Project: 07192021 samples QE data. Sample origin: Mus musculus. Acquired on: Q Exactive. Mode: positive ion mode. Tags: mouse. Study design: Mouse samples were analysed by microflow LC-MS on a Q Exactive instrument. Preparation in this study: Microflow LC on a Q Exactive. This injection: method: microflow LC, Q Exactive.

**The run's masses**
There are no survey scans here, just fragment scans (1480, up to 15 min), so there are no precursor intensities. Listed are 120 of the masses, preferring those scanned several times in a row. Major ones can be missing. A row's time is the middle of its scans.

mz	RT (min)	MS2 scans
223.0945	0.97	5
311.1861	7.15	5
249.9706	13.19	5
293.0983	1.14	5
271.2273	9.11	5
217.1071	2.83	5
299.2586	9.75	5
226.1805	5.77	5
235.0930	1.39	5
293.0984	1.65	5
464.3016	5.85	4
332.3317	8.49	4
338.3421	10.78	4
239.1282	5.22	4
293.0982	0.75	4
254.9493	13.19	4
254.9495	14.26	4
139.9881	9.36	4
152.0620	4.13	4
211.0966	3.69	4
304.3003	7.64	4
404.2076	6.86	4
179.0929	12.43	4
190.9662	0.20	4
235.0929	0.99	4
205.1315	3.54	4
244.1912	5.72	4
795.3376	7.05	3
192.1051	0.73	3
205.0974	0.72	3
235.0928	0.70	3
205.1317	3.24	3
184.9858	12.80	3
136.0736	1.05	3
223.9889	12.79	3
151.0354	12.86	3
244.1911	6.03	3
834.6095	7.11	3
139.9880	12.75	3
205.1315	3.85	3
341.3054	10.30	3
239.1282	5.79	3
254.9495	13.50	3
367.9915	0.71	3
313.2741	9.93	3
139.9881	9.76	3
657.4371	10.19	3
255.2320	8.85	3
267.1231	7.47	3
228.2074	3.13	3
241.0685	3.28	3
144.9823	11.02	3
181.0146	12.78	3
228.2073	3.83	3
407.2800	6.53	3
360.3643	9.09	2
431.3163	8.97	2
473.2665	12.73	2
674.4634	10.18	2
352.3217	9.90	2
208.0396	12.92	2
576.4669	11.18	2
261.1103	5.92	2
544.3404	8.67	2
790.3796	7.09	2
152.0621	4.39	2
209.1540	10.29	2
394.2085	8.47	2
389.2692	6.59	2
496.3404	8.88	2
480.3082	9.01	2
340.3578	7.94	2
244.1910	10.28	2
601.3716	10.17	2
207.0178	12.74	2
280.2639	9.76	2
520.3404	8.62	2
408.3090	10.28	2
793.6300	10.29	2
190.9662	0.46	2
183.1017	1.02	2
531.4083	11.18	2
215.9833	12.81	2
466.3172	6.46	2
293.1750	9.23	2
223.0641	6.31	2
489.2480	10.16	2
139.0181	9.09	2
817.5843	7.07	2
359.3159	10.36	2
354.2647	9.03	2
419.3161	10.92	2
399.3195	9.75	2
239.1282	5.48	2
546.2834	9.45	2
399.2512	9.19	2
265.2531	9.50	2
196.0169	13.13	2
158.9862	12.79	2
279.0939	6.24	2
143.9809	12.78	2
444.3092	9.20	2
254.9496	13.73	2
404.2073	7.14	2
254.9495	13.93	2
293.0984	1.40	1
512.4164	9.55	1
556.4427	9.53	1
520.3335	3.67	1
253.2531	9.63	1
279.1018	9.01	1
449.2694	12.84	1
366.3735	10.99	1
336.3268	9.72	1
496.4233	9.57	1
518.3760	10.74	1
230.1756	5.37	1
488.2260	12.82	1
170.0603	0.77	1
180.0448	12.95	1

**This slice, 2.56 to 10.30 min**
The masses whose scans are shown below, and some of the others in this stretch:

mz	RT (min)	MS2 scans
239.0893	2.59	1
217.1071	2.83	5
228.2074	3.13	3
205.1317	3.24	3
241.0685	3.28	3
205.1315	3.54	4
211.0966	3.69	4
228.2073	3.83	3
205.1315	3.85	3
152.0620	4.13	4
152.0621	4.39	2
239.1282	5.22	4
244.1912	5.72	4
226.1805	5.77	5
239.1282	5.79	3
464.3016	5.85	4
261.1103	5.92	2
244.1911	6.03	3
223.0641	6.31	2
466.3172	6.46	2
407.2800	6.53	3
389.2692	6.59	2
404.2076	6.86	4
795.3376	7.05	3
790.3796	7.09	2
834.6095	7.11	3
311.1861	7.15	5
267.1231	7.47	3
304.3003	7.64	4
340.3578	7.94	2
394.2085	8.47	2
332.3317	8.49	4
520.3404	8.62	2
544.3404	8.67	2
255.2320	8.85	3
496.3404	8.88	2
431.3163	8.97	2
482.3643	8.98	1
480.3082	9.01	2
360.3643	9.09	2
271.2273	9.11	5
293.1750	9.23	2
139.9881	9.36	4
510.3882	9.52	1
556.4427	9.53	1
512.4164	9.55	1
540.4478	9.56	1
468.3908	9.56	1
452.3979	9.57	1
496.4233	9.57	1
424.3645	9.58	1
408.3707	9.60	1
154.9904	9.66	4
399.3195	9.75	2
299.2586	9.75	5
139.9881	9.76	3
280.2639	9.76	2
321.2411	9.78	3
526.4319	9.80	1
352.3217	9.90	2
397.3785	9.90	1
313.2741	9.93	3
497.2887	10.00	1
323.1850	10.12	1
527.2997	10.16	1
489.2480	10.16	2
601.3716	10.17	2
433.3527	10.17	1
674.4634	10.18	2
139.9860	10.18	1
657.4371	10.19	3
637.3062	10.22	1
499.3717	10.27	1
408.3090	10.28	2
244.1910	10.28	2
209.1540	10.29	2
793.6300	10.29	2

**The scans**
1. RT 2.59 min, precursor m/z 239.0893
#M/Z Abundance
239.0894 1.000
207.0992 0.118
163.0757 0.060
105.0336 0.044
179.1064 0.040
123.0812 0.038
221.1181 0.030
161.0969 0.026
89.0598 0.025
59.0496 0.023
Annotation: The ion is C10H16NaO5+. This ion alone may not settle the call.

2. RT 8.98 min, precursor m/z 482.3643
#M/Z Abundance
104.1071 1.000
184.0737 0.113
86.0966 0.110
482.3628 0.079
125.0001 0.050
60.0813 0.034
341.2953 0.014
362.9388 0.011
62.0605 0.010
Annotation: Tentative formulas, best first: C31H48NO3+ 0.52. If right, neutral C31H47NO3, [M+H]+. If C31H48NO3+: peaks explained: 104.1071 C5H14NO+, 86.0966 C5H12N+.

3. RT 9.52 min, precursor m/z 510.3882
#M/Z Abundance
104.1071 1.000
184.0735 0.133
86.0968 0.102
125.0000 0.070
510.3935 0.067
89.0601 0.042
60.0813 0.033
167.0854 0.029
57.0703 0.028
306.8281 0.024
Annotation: Unknown.

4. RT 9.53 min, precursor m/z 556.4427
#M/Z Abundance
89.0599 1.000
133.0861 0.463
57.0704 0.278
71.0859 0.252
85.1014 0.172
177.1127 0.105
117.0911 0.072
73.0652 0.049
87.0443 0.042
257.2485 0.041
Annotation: Likely Octaethylene glycol monododecyl ether, CCCCCCCCCCCCOCCOCCOCCOCCOCCOCCOCCOCCO or a close isomer (C28H58O9, [M+NH4]+). (p = 0.74).
Peak formulas, by exact mass: 257.2485 C16H33O2+ | 177.1127 C8H17O4+ | 133.0861 C6H13O3+ | 117.0911 C6H13O2+ | 89.0599 C4H9O2+ | 87.0443 C4H7O2+ | 85.1014 C6H13+ | 73.0652 C4H9O+ | 71.0859 C5H11+ | 57.0704 C4H9+

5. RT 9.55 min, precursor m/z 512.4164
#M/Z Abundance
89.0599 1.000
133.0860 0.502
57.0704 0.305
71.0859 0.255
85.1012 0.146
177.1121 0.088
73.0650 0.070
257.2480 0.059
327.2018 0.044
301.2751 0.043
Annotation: [M+NH4]+ of C26H54O8; a weak lead is Dodecylheptaglycol, CCCCCCCCCCCCOCCOCCOCCOCCOCCOCCOCCO or something close to it. (p = 0.54).
Peak formulas, by exact mass: 327.2018 C14H31O8+ | 257.2480 C16H33O2+ | 177.1121 C8H17O4+ | 133.0860 C6H13O3+ | 89.0599 C4H9O2+ | 85.1012 C6H13+ | 73.0650 C4H9O+ | 71.0859 C5H11+ | 57.0704 C4H9+

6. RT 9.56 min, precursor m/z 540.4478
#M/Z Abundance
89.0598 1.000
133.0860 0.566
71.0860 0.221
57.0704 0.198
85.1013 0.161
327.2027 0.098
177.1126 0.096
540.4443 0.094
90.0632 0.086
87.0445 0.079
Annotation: [M+NH4]+ of C28H58O8; a weak lead is CCCCCCCCCCCCCCOCCOCCOCCOCCOCCOCCOCCO or something close to it. (p = 0.52).
Chance of each structure for C28H58O8 [M+NH4]+: CCCCCCCCCCCCCCOCCOCCOCCOCCOCCOCCOCCO, p=36% | none of these, p=64%
Peak formulas, by exact mass: 540.4443 precursor | 327.2027 C14H31O8+ | 87.0445 C4H7O2+ | 85.1013 C6H13+ | 71.0860 C5H11+ | 57.0704 C4H9+

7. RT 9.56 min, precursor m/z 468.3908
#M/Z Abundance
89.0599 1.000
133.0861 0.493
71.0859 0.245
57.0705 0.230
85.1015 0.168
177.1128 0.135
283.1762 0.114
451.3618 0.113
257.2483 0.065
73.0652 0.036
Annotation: [M+NH4]+ of C24H50O7; a weak lead is Hexaethylene glycol monododecyl ether, CCCCCCCCCCCCOCCOCCOCCOCCOCCOCCO or something close to it. (p = 0.57). Class: Organooxygen compounds.
Peak formulas, by exact mass: 283.1762 C12H27O7+ | 257.2483 C16H33O2+ | 85.1015 C6H13+ | 71.0859 C5H11+ | 57.0705 C4H9+

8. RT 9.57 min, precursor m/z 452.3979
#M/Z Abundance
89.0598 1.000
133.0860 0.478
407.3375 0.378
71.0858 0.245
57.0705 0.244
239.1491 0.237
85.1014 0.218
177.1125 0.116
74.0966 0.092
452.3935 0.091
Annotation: Not annotated.

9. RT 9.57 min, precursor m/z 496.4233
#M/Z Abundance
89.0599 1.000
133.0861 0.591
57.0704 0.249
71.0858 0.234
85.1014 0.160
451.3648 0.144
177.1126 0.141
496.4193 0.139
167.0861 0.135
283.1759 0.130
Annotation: [M+NH4]+ of C26H54O7; a weak lead is 3,6,9,12,15,18-Hexaoxadotriacontan-1-ol, CCCCCCCCCCCCCCOCCOCCOCCOCCOCCOCCO or something close to it. (p = 0.52).
Chance of each structure for C26H54O7 [M+NH4]+: 3,6,9,12,15,18-Hexaoxadotriacontan-1-ol, CCCCCCCCCCCCCCOCCOCCOCCOCCOCCOCCO, p=49% | none of these, p=51%
Peak formulas, by exact mass: 496.4193 precursor | 451.3648 C24H51O7+ (loss of C2H7N) | 283.1759 C12H27O7+ | 85.1014 C6H13+ | 71.0858 C5H11+ | 57.0704 C4H9+

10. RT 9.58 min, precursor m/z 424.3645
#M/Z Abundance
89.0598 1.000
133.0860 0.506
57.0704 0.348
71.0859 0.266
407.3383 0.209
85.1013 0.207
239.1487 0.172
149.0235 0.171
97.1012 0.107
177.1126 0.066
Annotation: [M+NH4]+ of C22H46O6; a weak lead is Laureth-5, CCCCCCCCCCCCOCCOCCOCCOCCOCCO or something close to it. (p = 0.69). Class: Organooxygen compounds.
Peak formulas, by exact mass: 407.3383 C22H47O6+ (loss of NH3) | 239.1487 C10H23O6+ | 97.1012 C7H13+ | 85.1013 C6H13+ | 71.0859 C5H11+ | 57.0704 C4H9+

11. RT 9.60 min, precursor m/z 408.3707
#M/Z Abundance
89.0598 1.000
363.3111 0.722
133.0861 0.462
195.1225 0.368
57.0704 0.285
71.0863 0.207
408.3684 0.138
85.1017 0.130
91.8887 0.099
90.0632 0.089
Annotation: [M+NH4]+ of C22H46O5; a weak lead is 2-[2-[2-(2-tetradecoxyethoxy)ethoxy]ethoxy]ethanol, CCCCCCCCCCCCCCOCCOCCOCCOCCO or something close to it. (p = 0.69).
Peak formulas, by exact mass: 408.3684 precursor | 363.3111 C20H43O5+ (loss of C2H7N) | 195.1225 C8H19O5+ | 85.1017 C6H13+ | 71.0863 C5H11+ | 57.0704 C4H9+

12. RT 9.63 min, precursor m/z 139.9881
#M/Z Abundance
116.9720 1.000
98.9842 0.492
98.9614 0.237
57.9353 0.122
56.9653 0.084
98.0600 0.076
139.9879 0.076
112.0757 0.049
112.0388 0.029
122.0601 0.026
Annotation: Reads as inorganic or metal-containing ion. (p = 0.80)

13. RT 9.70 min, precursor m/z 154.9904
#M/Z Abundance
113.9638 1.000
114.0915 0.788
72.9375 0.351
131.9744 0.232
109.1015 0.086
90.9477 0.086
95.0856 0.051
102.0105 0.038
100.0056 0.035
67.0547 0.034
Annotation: Probably not a sample metabolite as such: iron adduct ion, FeC4H7N2O+. (p = 0.96)

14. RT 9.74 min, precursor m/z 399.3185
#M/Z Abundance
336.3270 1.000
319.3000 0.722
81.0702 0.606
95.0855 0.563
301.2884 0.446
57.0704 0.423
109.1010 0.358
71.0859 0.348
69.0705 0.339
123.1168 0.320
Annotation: No annotation.

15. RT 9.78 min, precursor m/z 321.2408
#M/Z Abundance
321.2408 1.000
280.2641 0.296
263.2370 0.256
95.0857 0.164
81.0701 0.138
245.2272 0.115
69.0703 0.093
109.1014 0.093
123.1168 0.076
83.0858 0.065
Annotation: Likely formula C18H34O3 ([M+Na]+, ion C18H34NaO3+). (p = 0.74). Class: Fatty Acyls. This ion alone may not settle the call.
Peak formulas, by exact mass: 321.2408 precursor | 263.2370 C18H31O+ | 245.2272 C18H29+ | 123.1168 C9H15+ | 109.1014 C8H13+ | 95.0857 C7H11+ | 83.0858 C6H11+ | 81.0701 C6H9+ | 69.0703 C5H9+

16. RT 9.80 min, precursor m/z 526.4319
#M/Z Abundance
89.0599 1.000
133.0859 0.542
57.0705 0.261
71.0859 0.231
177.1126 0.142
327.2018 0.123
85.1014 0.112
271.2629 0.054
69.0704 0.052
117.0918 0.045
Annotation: [M+NH4]+ of C27H56O8; a weak lead is CCCCCCCCCCCCCOCCOCCOCCOCCOCCOCCOCCO or something close to it. (p = 0.70).
Peak formulas, by exact mass: 327.2018 C14H31O8+ | 271.2629 C17H35O2+ | 117.0918 C6H13O2+ | 85.1014 C6H13+ | 71.0859 C5H11+ | 69.0704 C5H9+ | 57.0705 C4H9+

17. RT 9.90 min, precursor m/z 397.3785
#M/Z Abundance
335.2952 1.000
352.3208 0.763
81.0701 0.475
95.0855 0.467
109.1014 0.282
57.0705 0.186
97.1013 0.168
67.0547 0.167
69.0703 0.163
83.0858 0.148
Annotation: Losses from the precursor: C2H7N to 352.3208. Tentative formulas, best first: C24H49N2O2+ 0.19.

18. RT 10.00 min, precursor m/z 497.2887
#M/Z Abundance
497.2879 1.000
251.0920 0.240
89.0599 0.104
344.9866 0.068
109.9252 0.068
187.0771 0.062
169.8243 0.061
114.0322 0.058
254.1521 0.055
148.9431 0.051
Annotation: Likely formula C28H42O6 ([M+Na]+, ion C28H42NaO6+). This ion alone may not settle the call. (p = 0.80).
Peak formulas, by exact mass: 497.2879 precursor | 254.1521 C14H22O4+• | 251.0920 C13H15O5+

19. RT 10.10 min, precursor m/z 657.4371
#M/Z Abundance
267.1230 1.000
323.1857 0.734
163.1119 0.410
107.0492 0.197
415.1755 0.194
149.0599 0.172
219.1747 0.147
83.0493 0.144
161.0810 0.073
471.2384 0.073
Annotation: Tentatively CC(C)(C)c1cc(CCC(=O)OCC(CO)(CO)COC(=O)CCc2cc(C(C)(C)C)c(O)c(C(C)(C)C)c2)cc(C(C)(C)C)c1O (C39H60O8, [M+H]+). (p = 0.62).
Chance of each structure for C39H60O8 [M+H]+: CC(C)(C)c1cc(CCC(=O)OCC(CO)(CO)COC(=O)CCc2cc(C(C)(C)C)c(O)c(C(C)(C)C)c2)cc(C(C)(C)C)c1O, p=62% | CC(C)(C)c1cc(CCC(=O)OCC(C)(COC(=O)CCc2cc(C(C)(C)C)c(O)c(C(C)(C)C)c2)C(O)O)cc(C(C)(C)C)c1O, p=7% | none of these, p=31%
Peak formulas, by exact mass: 471.2384 C27H35O7+ | 415.1755 C23H27O7+ | 323.1857 C18H27O5+ | 267.1230 C14H19O5+ | 219.1747 C15H23O+ | 163.1119 C11H15O+ | 161.0810 C7H13O4+ | 149.0599 C9H9O2+ | 107.0492 C7H7O+ | 83.0493 C5H7O+

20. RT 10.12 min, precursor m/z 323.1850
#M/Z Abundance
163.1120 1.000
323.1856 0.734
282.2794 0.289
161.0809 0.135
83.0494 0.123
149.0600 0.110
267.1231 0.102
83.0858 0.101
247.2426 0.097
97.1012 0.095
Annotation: Ion formula probably C18H27O5+. The call may need more than this one scan. (p = 0.59).
Peak formulas, by exact mass: 323.1856 precursor | 267.1231 C14H19O5+ (loss of C4H8) | 163.1120 C11H15O+ | 161.0809 C7H13O4+ | 149.0600 C9H9O2+ | 97.1012 C7H13+ | 83.0858 C6H11+ | 83.0494 C5H7O+

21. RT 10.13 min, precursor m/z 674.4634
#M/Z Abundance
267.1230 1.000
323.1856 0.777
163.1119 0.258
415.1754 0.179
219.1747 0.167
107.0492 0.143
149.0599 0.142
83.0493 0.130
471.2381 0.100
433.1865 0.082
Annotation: Comes out with scan 19, and the two masses fit one molecule, C39H60O8, as [M+H]+ there and [M+NH4]+ here. Likely CC(C)(C)c1cc(CCC(=O)OCC(CO)(CO)COC(=O)CCc2cc(C(C)(C)C)c(O)c(C(C)(C)C)c2)cc(C(C)(C)C)c1O (C39H60O8, [M+NH4]+). (p = 0.77).
Chance of each structure for C39H60O8 [M+NH4]+: CC(C)(C)c1cc(CCC(=O)OCC(CO)(CO)COC(=O)CCc2cc(C(C)(C)C)c(O)c(C(C)(C)C)c2)cc(C(C)(C)C)c1O, p=77% | none of these, p=23%
Peak formulas, by exact mass: 433.1865 C23H29O8+ | 323.1856 C18H27O5+ | 267.1230 C14H19O5+ | 219.1747 C15H23O+ (piece *Cc1cc(C(C)(C)C)c(O)c(C(C)(C)C)c1) | 163.1119 C11H15O+ | 149.0599 C9H9O2+ | 107.0492 C7H7O+ hydroxybenzyl | 83.0493 C5H7O+

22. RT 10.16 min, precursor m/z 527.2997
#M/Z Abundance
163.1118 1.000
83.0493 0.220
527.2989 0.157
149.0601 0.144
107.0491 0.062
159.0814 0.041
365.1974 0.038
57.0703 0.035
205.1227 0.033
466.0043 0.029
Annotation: No annotation.

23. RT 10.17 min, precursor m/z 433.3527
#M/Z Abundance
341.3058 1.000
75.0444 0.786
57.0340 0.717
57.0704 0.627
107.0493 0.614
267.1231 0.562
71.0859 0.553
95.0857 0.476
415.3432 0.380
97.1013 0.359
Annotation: [M+H]+ of C24H48O6; a weak lead is 3-(2,3-Dihydroxypropoxy)-2-hydroxypropyl stearate, CCCCCCCCCCCCCCCCCC(=O)OCC(O)COCC(O)CO or something close to it. (p = 0.58).
Peak formulas, by exact mass: 415.3432 C24H47O5+ (loss of H2O) | 341.3058 C21H41O3+ (loss of C3H8O3) | 107.0493 C7H7O+ | 97.1013 C7H13+ | 95.0857 C7H11+ | 75.0444 C3H7O2+ | 71.0859 C5H11+ | 57.0704 C4H9+ | 57.0340 C3H5O+

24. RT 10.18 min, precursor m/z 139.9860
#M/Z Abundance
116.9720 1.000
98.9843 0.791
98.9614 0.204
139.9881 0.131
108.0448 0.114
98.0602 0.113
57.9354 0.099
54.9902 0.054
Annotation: Unknown.

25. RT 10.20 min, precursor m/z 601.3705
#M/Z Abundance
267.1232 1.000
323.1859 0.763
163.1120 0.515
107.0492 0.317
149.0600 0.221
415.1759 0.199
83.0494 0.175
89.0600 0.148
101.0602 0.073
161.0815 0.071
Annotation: Not annotated.

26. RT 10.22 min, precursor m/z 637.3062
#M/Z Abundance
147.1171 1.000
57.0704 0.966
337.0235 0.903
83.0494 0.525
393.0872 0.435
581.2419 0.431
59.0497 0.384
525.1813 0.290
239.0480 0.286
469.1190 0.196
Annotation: Ion formula probably C33H51O8P2+. (p = 0.66).
Chance of each structure for C33H50O8P2 [M+H]+: CC(C)(C)c1ccc(OP2(=O)OCC3(CO2)COP(=O)(Oc2ccc(C(C)(C)C)cc2C(C)(C)C)OC3)c(C(C)(C)C)c1, p=49% | none of these, p=51%
Peak formulas, by exact mass: 581.2419 C29H43O8P2+ (loss of C4H8) | 525.1813 C25H35O8P2+ | 469.1190 C21H27O8P2+ | 393.0872 C15H23O8P2+ | 337.0235 C11H15O8P2+ | 239.0480 C11H12O4P+ | 147.1171 C11H15+ | 83.0494 C5H7O+ | 59.0497 C3H7O+ | 57.0704 C4H9+

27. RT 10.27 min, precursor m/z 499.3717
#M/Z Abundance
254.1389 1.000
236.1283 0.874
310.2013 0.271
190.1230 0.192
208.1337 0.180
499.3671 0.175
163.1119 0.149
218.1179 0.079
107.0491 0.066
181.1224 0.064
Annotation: Unknown.

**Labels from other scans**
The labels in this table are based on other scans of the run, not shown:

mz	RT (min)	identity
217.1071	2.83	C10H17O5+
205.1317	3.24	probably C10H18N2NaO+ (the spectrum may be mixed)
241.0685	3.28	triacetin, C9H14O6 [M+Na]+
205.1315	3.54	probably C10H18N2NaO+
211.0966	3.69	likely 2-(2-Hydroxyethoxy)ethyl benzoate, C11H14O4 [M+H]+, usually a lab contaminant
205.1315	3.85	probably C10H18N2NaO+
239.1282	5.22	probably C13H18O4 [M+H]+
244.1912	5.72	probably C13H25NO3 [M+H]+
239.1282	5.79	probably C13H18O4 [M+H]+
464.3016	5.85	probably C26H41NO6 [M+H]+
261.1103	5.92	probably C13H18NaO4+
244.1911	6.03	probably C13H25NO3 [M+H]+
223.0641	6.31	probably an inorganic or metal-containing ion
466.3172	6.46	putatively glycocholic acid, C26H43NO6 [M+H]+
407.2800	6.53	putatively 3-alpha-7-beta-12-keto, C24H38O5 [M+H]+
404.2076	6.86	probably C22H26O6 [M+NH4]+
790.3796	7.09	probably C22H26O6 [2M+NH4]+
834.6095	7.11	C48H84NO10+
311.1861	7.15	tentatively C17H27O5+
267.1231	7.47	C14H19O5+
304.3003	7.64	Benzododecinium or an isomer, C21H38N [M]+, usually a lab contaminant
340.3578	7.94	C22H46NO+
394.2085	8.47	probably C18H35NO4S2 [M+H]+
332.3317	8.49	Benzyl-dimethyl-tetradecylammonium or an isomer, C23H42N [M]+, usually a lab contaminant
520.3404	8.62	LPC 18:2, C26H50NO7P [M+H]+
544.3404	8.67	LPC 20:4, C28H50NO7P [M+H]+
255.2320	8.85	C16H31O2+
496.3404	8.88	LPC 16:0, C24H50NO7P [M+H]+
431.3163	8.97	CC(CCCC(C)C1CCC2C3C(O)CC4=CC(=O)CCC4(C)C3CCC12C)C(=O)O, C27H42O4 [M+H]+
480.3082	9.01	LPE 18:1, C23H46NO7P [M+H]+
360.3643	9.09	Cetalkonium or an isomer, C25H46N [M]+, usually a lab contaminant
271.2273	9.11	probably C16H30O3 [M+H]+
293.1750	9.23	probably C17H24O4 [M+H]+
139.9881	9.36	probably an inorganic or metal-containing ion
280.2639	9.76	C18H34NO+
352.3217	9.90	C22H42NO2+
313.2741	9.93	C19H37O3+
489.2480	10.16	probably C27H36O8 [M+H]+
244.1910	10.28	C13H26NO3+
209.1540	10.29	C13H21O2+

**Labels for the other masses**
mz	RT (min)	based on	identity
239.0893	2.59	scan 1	probably C10H16NaO5+
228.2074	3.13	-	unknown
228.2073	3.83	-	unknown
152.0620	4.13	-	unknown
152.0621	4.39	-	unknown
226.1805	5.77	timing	probably [M+H-H2O]+ of the molecule that gives 244.1912 (C13H25NO3)
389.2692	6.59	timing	probably [M+H-H2O]+ of the molecule that gives 407.2800 (putatively 3-alpha-7-beta-12-keto)
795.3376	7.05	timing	probably [2M+Na]+ of the molecule that gives 790.3796 (C22H26O6)
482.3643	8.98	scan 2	unknown
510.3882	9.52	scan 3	unknown
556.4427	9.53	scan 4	likely Octaethylene glycol monododecyl ether or an isomer, C28H58O9 [M+NH4]+, usually a lab contaminant
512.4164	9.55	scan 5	tentatively Dodecylheptaglycol or an isomer, C26H54O8 [M+NH4]+, usually a lab contaminant
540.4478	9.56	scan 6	tentatively CCCCCCCCCCCCCCOCCOCCOCCOCCOCCOCCOCCO or an isomer, C28H58O8 [M+NH4]+, usually a lab contaminant
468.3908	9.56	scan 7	tentatively Hexaethylene glycol monododecyl ether or an isomer, C24H50O7 [M+NH4]+, usually a lab contaminant
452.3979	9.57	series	likely an ethoxylated polymer, one of a series 44.026 Da apart in neutral mass
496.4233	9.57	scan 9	tentatively 3,6,9,12,15,18-Hexaoxadotriacontan-1-ol or an isomer, C26H54O7 [M+NH4]+, usually a lab contaminant
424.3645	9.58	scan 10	tentatively Laureth-5 or an isomer, C22H46O6 [M+NH4]+, usually a lab contaminant
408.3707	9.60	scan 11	tentatively 2-[2-[2-(2-tetradecoxyethoxy)ethoxy]ethoxy]ethanol or an isomer, C22H46O5 [M+NH4]+, usually a lab contaminant
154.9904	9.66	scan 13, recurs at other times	probably an iron adduct ion (perhaps background, or a peak's tail)
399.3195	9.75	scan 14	unknown
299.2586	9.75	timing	probably [M+H]+ of the molecule that gives 321.2411 (C18H34O3)
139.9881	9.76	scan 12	probably an inorganic or metal-containing ion
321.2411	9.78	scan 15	probably C18H34O3 [M+Na]+
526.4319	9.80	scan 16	tentatively CCCCCCCCCCCCCOCCOCCOCCOCCOCCOCCOCCO or an isomer, C27H56O8 [M+NH4]+, usually a lab contaminant
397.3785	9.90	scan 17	unknown
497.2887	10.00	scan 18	probably C28H42O6 [M+Na]+
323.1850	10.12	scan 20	tentatively C18H27O5+
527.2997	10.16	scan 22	unknown
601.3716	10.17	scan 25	unknown
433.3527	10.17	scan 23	tentatively 3-(2,3-Dihydroxypropoxy)-2-hydroxypropyl stearate or an isomer, C24H48O6 [M+H]+, usually a lab contaminant
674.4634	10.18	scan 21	likely CC(C)(C)c1cc(CCC(=O)OCC(CO)(CO)COC(=O)CCc2cc(C(C)(C)C)c(O)c(C(C)(C)C)c2)cc(C(C)(C)C)c1O, C39H60O8 [M+NH4]+, usually a lab contaminant
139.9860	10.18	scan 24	unknown
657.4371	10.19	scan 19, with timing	probably [M+H]+ of the molecule that gives 674.4634 (C39H60O8), usually a lab contaminant
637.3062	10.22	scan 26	tentatively C33H51O8P2+
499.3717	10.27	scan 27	unknown
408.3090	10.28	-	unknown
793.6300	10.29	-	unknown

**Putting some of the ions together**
- At 5.72 min, 2 masses probably come from one molecule, C13H25NO3: 244.1912 [M+H]+ and 226.1805 [M+H-H2O]+.
- At 6.53 min, 2 masses probably come from one molecule, putatively 3-alpha-7-beta-12-keto (C24H38O5): 407.2800 [M+H]+ and 389.2692 [M+H-H2O]+.
- At 7.09 min, 2 masses probably come from one molecule, C22H26O6: 790.3796 [2M+NH4]+ and 795.3376 [2M+Na]+.
- At 9.78 min, 2 masses probably come from one molecule, C18H34O3: 321.2411 [M+Na]+ and 299.2586 [M+H]+.
- At 10.18 min, 2 masses probably come from one molecule, likely CC(C)(C)c1cc(CCC(=O)OCC(CO)(CO)COC(=O)CCc2cc(C(C)(C)C)c(O)c(C(C)(C)C)c2)cc(C(C)(C)C)c1O (C39H60O8), usually a lab contaminant: 674.4634 [M+NH4]+ and 657.4371 [M+H]+.